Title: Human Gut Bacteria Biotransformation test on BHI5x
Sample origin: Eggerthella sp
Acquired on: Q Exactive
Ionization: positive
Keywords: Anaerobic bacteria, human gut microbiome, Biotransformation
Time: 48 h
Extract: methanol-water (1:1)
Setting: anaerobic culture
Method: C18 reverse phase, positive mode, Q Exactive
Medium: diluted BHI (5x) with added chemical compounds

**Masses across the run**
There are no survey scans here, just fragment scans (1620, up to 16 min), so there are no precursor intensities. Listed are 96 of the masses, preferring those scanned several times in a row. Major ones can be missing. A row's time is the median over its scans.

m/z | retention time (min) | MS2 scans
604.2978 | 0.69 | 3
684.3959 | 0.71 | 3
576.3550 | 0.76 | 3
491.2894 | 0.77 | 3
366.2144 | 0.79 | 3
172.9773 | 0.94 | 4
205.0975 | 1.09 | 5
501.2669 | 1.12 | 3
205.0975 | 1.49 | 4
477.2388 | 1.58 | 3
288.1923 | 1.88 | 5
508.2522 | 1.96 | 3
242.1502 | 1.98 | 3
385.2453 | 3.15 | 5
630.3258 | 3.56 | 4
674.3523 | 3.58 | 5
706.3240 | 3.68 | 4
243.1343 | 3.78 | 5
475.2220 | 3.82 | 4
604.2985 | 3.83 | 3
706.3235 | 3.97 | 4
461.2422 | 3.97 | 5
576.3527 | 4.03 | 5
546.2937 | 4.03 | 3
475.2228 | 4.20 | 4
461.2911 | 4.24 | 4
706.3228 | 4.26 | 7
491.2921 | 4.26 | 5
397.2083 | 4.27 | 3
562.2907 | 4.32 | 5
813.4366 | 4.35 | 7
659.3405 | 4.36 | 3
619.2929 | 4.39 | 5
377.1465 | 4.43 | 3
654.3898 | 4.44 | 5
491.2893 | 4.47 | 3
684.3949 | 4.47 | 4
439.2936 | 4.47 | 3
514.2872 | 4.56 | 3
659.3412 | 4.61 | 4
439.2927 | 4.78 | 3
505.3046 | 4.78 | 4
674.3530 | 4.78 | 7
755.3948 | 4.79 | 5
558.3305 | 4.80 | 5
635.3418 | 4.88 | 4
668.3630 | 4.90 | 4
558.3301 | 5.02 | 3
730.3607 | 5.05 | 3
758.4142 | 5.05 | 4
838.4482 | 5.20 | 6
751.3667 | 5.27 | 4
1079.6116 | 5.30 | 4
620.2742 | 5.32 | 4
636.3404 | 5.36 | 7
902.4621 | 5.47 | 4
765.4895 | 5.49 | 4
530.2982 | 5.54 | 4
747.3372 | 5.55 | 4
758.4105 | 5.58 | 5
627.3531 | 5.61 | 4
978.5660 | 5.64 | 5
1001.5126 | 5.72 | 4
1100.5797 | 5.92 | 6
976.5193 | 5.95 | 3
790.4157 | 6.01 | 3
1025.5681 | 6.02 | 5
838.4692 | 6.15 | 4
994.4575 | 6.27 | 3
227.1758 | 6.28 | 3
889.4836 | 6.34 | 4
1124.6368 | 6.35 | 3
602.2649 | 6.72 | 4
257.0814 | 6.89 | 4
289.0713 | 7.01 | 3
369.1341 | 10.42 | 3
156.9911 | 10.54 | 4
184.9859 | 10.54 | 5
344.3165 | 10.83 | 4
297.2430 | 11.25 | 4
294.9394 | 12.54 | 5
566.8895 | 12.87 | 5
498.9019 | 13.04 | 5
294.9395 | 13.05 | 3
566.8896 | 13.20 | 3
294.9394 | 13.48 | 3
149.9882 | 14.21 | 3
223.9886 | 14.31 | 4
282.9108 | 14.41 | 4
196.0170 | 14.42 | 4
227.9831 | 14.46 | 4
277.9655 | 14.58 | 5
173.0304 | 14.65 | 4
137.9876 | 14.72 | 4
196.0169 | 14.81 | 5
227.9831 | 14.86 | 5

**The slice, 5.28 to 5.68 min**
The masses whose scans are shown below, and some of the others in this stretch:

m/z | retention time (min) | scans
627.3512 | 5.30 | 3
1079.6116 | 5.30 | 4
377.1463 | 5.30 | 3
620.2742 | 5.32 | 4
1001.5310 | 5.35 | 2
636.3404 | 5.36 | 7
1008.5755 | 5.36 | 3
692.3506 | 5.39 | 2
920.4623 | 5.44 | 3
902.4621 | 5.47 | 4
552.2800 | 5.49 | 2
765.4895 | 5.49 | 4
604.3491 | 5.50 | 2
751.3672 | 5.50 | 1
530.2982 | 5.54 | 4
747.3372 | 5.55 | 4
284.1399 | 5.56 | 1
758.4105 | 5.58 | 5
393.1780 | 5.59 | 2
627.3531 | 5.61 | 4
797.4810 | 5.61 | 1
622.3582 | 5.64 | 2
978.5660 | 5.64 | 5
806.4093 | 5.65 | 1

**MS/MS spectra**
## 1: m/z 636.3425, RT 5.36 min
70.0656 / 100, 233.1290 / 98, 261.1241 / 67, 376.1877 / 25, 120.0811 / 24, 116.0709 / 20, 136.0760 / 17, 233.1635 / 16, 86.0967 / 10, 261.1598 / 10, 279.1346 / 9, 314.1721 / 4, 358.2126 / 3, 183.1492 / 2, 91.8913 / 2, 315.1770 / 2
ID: C34H46N5O7+; most likely C34H45N5O7 as [M+H]+. No structure assigned.
Candidates for C34H45N5O7 [M+H]+, with the chance of each: CCC(C)C(NC(=O)C(N)Cc1ccccc1)C(=O)N1CCCC1C(=O)NC(Cc1ccc(O)cc1)C(=O)N1CCCC1C(=O)O (in silico): 0.07; CC(C)CC(NC(=O)C(N)Cc1ccccc1)C(=O)N1CCCC1C(=O)NC(Cc1ccc(O)cc1)C(=O)N1CCCC1C(=O)O (in silico): 0.03; none of these: 0.90
Peak formulas, by exact mass: 70.0656 = C4H8N+; 86.0967 = C5H12N+; 116.0709 = C5H10NO2+; 120.0811 = C8H10N+; 136.0760 = C8H10NO+; 233.1290 = C13H17N2O2+; 261.1241 = C14H17N2O3+; 261.1598 = C15H21N2O2+; 279.1346 = C14H19N2O4+; 376.1877 = C19H26N3O5+

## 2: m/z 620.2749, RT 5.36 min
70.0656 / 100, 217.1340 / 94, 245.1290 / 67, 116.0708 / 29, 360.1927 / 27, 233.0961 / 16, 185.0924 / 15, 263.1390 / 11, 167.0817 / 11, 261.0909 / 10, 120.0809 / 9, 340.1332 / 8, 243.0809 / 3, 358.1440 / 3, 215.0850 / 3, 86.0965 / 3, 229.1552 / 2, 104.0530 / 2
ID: C29H42N5O8S+; most likely C29H41N5O8S as [M+H]+. No structure assigned. Class: Polypeptides.
Candidates for C29H41N5O8S [M+H]+, with the chance of each: CSCCC(NC(=O)C(N)CCC(=O)O)C(=O)N1CCCC1C(=O)NC(Cc1ccccc1)C(=O)N1CCCC1C(=O)O (in silico): 0.23; none of these: 0.77
Peak formulas, by exact mass: 70.0656 = C4H8N+; 116.0708 = C5H10NO2+; 120.0809 = C8H10N+; 167.0817 = C8H11N2O2+; 185.0924 = C8H13N2O3+; 217.1340 = C13H17N2O+; 245.1290 = C14H17N2O2+; 263.1390 = C14H19N2O3+

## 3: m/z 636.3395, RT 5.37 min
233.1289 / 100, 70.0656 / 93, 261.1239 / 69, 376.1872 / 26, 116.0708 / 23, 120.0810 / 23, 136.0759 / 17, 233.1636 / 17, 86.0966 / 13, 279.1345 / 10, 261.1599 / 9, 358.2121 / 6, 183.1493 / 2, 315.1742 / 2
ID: C34H46N5O7+; most likely C34H45N5O7 as [M+H]+. No structure assigned.
Candidates for C34H45N5O7 [M+H]+, with the chance of each: CCC(C)C(NC(=O)C(N)Cc1ccccc1)C(=O)N1CCCC1C(=O)NC(Cc1ccc(O)cc1)C(=O)N1CCCC1C(=O)O (in silico): 0.07; CC(C)CC(NC(=O)C(N)Cc1ccccc1)C(=O)N1CCCC1C(=O)NC(Cc1ccc(O)cc1)C(=O)N1CCCC1C(=O)O (in silico): 0.03; none of these: 0.90
Peak formulas, by exact mass: 70.0656 = C4H8N+; 86.0966 = C5H12N+; 116.0708 = C5H10NO2+; 120.0810 = C8H10N+; 136.0759 = C8H10NO+; 233.1289 = C13H17N2O2+; 233.1636 = C12H19N5+•; 261.1239 = C14H17N2O3+; 261.1599 = C15H21N2O2+; 279.1345 = C14H19N2O4+; 358.2121 = C20H28N3O3+; 376.1872 = C19H26N3O5+

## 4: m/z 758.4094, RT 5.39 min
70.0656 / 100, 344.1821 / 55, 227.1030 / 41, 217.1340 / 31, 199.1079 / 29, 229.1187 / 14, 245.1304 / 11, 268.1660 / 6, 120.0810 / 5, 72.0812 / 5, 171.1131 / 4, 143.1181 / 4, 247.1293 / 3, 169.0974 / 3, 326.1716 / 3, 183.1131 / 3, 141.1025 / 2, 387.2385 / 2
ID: Ion formula C37H56N7O10+; adduct and structure open. Class: Carboxylic acids and derivatives.
Peak formulas, by exact mass: 70.0656 = C4H8N+; 72.0812 = C4H10N+; 120.0810 = C8H10N+; 171.1131 = C8H15N2O2+; 199.1079 = C9H15N2O3+; 217.1340 = C13H17N2O+; 227.1030 = C10H15N2O4+; 229.1187 = C10H17N2O4+; 268.1660 = C13H22N3O3+; 344.1821 = C15H26N3O6+

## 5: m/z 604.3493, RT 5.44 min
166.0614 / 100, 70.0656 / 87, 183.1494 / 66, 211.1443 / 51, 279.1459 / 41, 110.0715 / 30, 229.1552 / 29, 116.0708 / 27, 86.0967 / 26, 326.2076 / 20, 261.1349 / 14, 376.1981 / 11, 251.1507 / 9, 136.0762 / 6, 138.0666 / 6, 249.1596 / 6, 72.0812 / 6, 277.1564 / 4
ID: C29H46N7O7+; most likely C29H45N7O7 as [M+H]+. No structure assigned. Class: Polypeptides.
Peak formulas, by exact mass: 70.0656 = C4H8N+; 72.0812 = C4H10N+; 86.0967 = C5H12N+; 110.0715 = C5H8N3+; 116.0708 = C5H10NO2+; 136.0762 = C8H10NO+; 138.0666 = C6H8N3O+; 166.0614 = C7H8N3O2+; 183.1494 = C10H19N2O+; 211.1443 = C11H19N2O2+; 229.1552 = C11H21N2O3+; 249.1596 = C14H21N2O2+; 251.1507 = C12H19N4O2+; 261.1349 = C13H17N4O2+; 279.1459 = C13H19N4O3+; 326.2076 = C16H28N3O4+; 376.1981 = C18H26N5O4+

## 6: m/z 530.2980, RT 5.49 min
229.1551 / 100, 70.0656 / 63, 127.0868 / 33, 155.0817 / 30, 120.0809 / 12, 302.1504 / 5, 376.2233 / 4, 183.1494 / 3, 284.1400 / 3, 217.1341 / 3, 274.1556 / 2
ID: C27H40N5O6+; most likely C27H39N5O6 as [M+H]+. No structure assigned. Class: Polypeptides.
Candidates for C27H39N5O6 [M+H]+, with the chance of each: CCC(C)C(NC(=O)C1CCCN1C(=O)C(Cc1ccccc1)NC(=O)C1CCCN1C(=O)CN)C(=O)O: 0.49; CC(C)CC(NC(=O)C1CCCN1C(=O)C(Cc1ccccc1)NC(=O)C1CCCN1C(=O)CN)C(=O)O: 0.21; none of these: 0.30
Peak formulas, by exact mass: 70.0656 = C4H8N+; 120.0809 = C8H10N+; 127.0868 = C6H11N2O+; 155.0817 = C7H11N2O2+; 229.1551 = C11H21N2O3+; 302.1504 = C16H20N3O3+

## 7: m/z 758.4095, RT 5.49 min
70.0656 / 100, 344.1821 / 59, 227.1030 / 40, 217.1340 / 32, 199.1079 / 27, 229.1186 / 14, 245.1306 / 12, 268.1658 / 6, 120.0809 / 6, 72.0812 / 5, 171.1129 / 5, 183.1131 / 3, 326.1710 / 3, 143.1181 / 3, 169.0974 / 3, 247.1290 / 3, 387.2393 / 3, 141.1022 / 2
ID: Ion formula C37H56N7O10+; adduct and structure open. Class: Carboxylic acids and derivatives.
Peak formulas, by exact mass: 70.0656 = C4H8N+; 72.0812 = C4H10N+; 120.0809 = C8H10N+; 171.1129 = C8H15N2O2+; 199.1079 = C9H15N2O3+; 217.1340 = C13H17N2O+; 227.1030 = C10H15N2O4+; 229.1186 = C10H17N2O4+; 268.1658 = C13H22N3O3+; 344.1821 = C15H26N3O6+

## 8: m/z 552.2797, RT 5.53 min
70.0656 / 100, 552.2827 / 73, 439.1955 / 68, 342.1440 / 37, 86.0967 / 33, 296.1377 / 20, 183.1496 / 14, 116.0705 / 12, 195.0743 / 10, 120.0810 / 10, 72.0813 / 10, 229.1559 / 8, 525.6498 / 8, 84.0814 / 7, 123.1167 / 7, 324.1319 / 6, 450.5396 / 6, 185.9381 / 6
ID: Appears at about the same time as scan 6, and together they fit one molecule, C27H39N5O6, as [M+H]+ there and [M+Na]+ here. That would make the ion C27H39N5NaO6+.
Candidates for C27H39N5O6 [M+Na]+, with the chance of each: CCC(C)C(NC(=O)C1CCCN1C(=O)C(Cc1ccccc1)NC(=O)CNC(=O)C1CCCN1)C(=O)O (in silico): 0.07; CCC(C)C(NC(=O)C1CCCN1C(=O)C(Cc1ccccc1)NC(=O)C1CCCN1C(=O)CN)C(=O)O: 0.04; CC(C)CC(NC(=O)C1CCCN1C(=O)C(Cc1ccccc1)NC(=O)CNC(=O)C1CCCN1)C(=O)O (in silico): 0.03; none of these: 0.86
Peak formulas, by exact mass: 70.0656 = C4H8N+; 72.0813 = C4H10N+; 84.0814 = C5H10N+; 86.0967 = C5H12N+; 116.0705 = C5H10NO2+; 120.0810 = C8H10N+; 123.1167 = C9H15+; 183.1496 = C10H19N2O+; 195.0743 = C7H12N2NaO3+; 296.1377 = C15H19N3NaO2+; 324.1319 = C16H19N3NaO3+; 342.1440 = C16H21N3NaO4+; 439.1955 = C21H28N4NaO5+; 552.2827 = C27H39N5NaO6+ precursor

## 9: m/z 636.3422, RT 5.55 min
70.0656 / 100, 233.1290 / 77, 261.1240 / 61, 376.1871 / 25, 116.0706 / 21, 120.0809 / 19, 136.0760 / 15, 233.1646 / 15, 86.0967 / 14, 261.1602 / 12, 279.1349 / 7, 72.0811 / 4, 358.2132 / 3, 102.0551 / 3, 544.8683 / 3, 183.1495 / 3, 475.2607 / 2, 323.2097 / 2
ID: C34H46N5O7+; most likely C34H45N5O7 as [M+H]+. No structure assigned.
Candidates for C34H45N5O7 [M+H]+, with the chance of each: CCC(C)C(NC(=O)C(N)Cc1ccccc1)C(=O)N1CCCC1C(=O)NC(Cc1ccc(O)cc1)C(=O)N1CCCC1C(=O)O (in silico): 0.07; CC(C)CC(NC(=O)C(N)Cc1ccccc1)C(=O)N1CCCC1C(=O)NC(Cc1ccc(O)cc1)C(=O)N1CCCC1C(=O)O (in silico): 0.03; none of these: 0.90
Peak formulas, by exact mass: 70.0656 = C4H8N+; 72.0811 = C4H10N+; 86.0967 = C5H12N+; 116.0706 = C5H10NO2+; 120.0809 = C8H10N+; 136.0760 = C8H10NO+; 233.1290 = C13H17N2O2+; 233.1646 = C14H21N2O+; 261.1240 = C14H17N2O3+; 261.1602 = C15H21N2O2+; 279.1349 = C14H19N2O4+; 376.1871 = C19H26N3O5+

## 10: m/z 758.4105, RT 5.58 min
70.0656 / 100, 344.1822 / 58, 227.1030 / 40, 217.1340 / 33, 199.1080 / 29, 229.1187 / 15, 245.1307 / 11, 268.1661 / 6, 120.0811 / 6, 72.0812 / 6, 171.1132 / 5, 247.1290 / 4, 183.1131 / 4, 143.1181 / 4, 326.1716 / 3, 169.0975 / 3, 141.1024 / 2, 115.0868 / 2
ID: Ion formula C37H56N7O10+; adduct and structure open. Class: Carboxylic acids and derivatives.
Peak formulas, by exact mass: 70.0656 = C4H8N+; 72.0812 = C4H10N+; 120.0811 = C8H10N+; 171.1132 = C8H15N2O2+; 199.1080 = C9H15N2O3+; 217.1340 = C13H17N2O+; 227.1030 = C10H15N2O4+; 229.1187 = C10H17N2O4+; 268.1661 = C13H22N3O3+; 344.1822 = C15H26N3O6+

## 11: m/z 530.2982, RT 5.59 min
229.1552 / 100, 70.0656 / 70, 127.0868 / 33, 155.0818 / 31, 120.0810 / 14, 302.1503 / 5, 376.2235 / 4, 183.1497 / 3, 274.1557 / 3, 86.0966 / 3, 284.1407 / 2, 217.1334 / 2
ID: C27H40N5O6+; most likely C27H39N5O6 as [M+H]+. No structure assigned. Class: Polypeptides.
Candidates for C27H39N5O6 [M+H]+, with the chance of each: CCC(C)C(NC(=O)C1CCCN1C(=O)C(Cc1ccccc1)NC(=O)C1CCCN1C(=O)CN)C(=O)O: 0.49; CC(C)CC(NC(=O)C1CCCN1C(=O)C(Cc1ccccc1)NC(=O)C1CCCN1C(=O)CN)C(=O)O: 0.21; none of these: 0.30
Peak formulas, by exact mass: 70.0656 = C4H8N+; 120.0810 = C8H10N+; 127.0868 = C6H11N2O+; 155.0818 = C7H11N2O2+; 229.1552 = C11H21N2O3+; 302.1503 = C16H20N3O3+

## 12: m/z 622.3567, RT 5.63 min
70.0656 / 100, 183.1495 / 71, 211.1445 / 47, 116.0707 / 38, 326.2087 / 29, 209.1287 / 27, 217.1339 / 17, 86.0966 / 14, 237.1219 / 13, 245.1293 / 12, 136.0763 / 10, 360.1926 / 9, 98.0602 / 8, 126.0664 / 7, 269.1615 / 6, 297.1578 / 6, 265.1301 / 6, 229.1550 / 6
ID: Ion formula C29H48N7O8+; adduct and structure open. Another ion of the same compound would help confirm this.
Peak formulas, by exact mass: 70.0656 = C4H8N+; 86.0966 = C5H12N+; 98.0602 = C5H8NO+; 116.0707 = C5H10NO2+; 126.0664 = C5H8N3O+; 136.0763 = C8H10NO+; 183.1495 = C10H19N2O+; 209.1287 = C11H17N2O2+; 211.1445 = C11H19N2O2+; 217.1339 = C13H17N2O+; 229.1550 = C11H21N2O3+; 245.1293 = C14H17N2O2+; 265.1301 = C12H17N4O3+; 269.1615 = C12H21N4O3+; 360.1926 = C19H26N3O4+

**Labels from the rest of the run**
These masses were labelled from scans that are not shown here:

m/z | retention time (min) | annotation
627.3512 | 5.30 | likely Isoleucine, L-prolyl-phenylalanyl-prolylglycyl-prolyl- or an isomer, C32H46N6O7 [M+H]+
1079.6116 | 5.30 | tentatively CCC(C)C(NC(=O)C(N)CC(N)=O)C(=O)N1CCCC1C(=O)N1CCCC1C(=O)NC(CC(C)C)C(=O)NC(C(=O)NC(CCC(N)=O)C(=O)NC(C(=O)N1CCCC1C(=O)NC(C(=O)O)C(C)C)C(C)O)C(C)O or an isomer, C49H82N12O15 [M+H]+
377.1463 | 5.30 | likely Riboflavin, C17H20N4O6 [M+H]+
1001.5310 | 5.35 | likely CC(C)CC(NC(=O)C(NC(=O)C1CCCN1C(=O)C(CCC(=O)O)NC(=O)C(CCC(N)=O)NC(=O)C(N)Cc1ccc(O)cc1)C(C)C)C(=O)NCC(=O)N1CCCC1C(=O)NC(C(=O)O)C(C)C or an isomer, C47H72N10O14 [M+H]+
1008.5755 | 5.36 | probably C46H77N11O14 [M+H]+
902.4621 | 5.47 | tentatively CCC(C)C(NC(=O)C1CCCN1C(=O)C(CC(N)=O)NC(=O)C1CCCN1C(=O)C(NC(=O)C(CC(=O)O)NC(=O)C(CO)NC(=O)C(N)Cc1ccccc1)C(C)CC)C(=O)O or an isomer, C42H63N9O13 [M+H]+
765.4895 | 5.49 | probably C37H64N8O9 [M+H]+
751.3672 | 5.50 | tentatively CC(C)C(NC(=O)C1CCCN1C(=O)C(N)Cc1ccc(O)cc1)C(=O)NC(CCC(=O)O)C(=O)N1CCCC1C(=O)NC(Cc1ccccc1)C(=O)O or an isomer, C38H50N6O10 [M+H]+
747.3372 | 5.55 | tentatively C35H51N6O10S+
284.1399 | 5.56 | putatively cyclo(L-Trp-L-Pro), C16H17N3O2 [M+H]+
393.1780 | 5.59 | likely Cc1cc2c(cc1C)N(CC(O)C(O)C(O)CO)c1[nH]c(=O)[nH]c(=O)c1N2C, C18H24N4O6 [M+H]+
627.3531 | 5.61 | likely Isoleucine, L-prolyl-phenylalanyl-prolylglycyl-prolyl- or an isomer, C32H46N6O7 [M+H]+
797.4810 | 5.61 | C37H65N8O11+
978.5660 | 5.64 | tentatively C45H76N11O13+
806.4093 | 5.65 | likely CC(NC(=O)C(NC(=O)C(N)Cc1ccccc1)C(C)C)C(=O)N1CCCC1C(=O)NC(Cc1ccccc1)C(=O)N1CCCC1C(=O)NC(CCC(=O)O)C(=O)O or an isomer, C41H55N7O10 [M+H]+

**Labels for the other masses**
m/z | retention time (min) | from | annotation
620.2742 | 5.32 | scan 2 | probably C29H41N5O8S [M+H]+
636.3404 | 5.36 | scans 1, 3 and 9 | probably C34H45N5O7 [M+H]+
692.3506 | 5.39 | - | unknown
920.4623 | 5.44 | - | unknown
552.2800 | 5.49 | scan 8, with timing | probably [M+Na]+ of the molecule that gives 530.2982 (C27H39N5O6)
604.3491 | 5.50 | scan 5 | probably C29H45N7O7 [M+H]+
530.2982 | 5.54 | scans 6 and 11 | probably C27H39N5O6 [M+H]+
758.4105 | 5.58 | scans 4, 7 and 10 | C37H56N7O10+
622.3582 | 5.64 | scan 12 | probably C29H48N7O8+

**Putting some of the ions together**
- At 5.54 min, 2 masses probably come from one molecule, C27H39N5O6: 530.2982 [M+H]+ and 552.2800 [M+Na]+.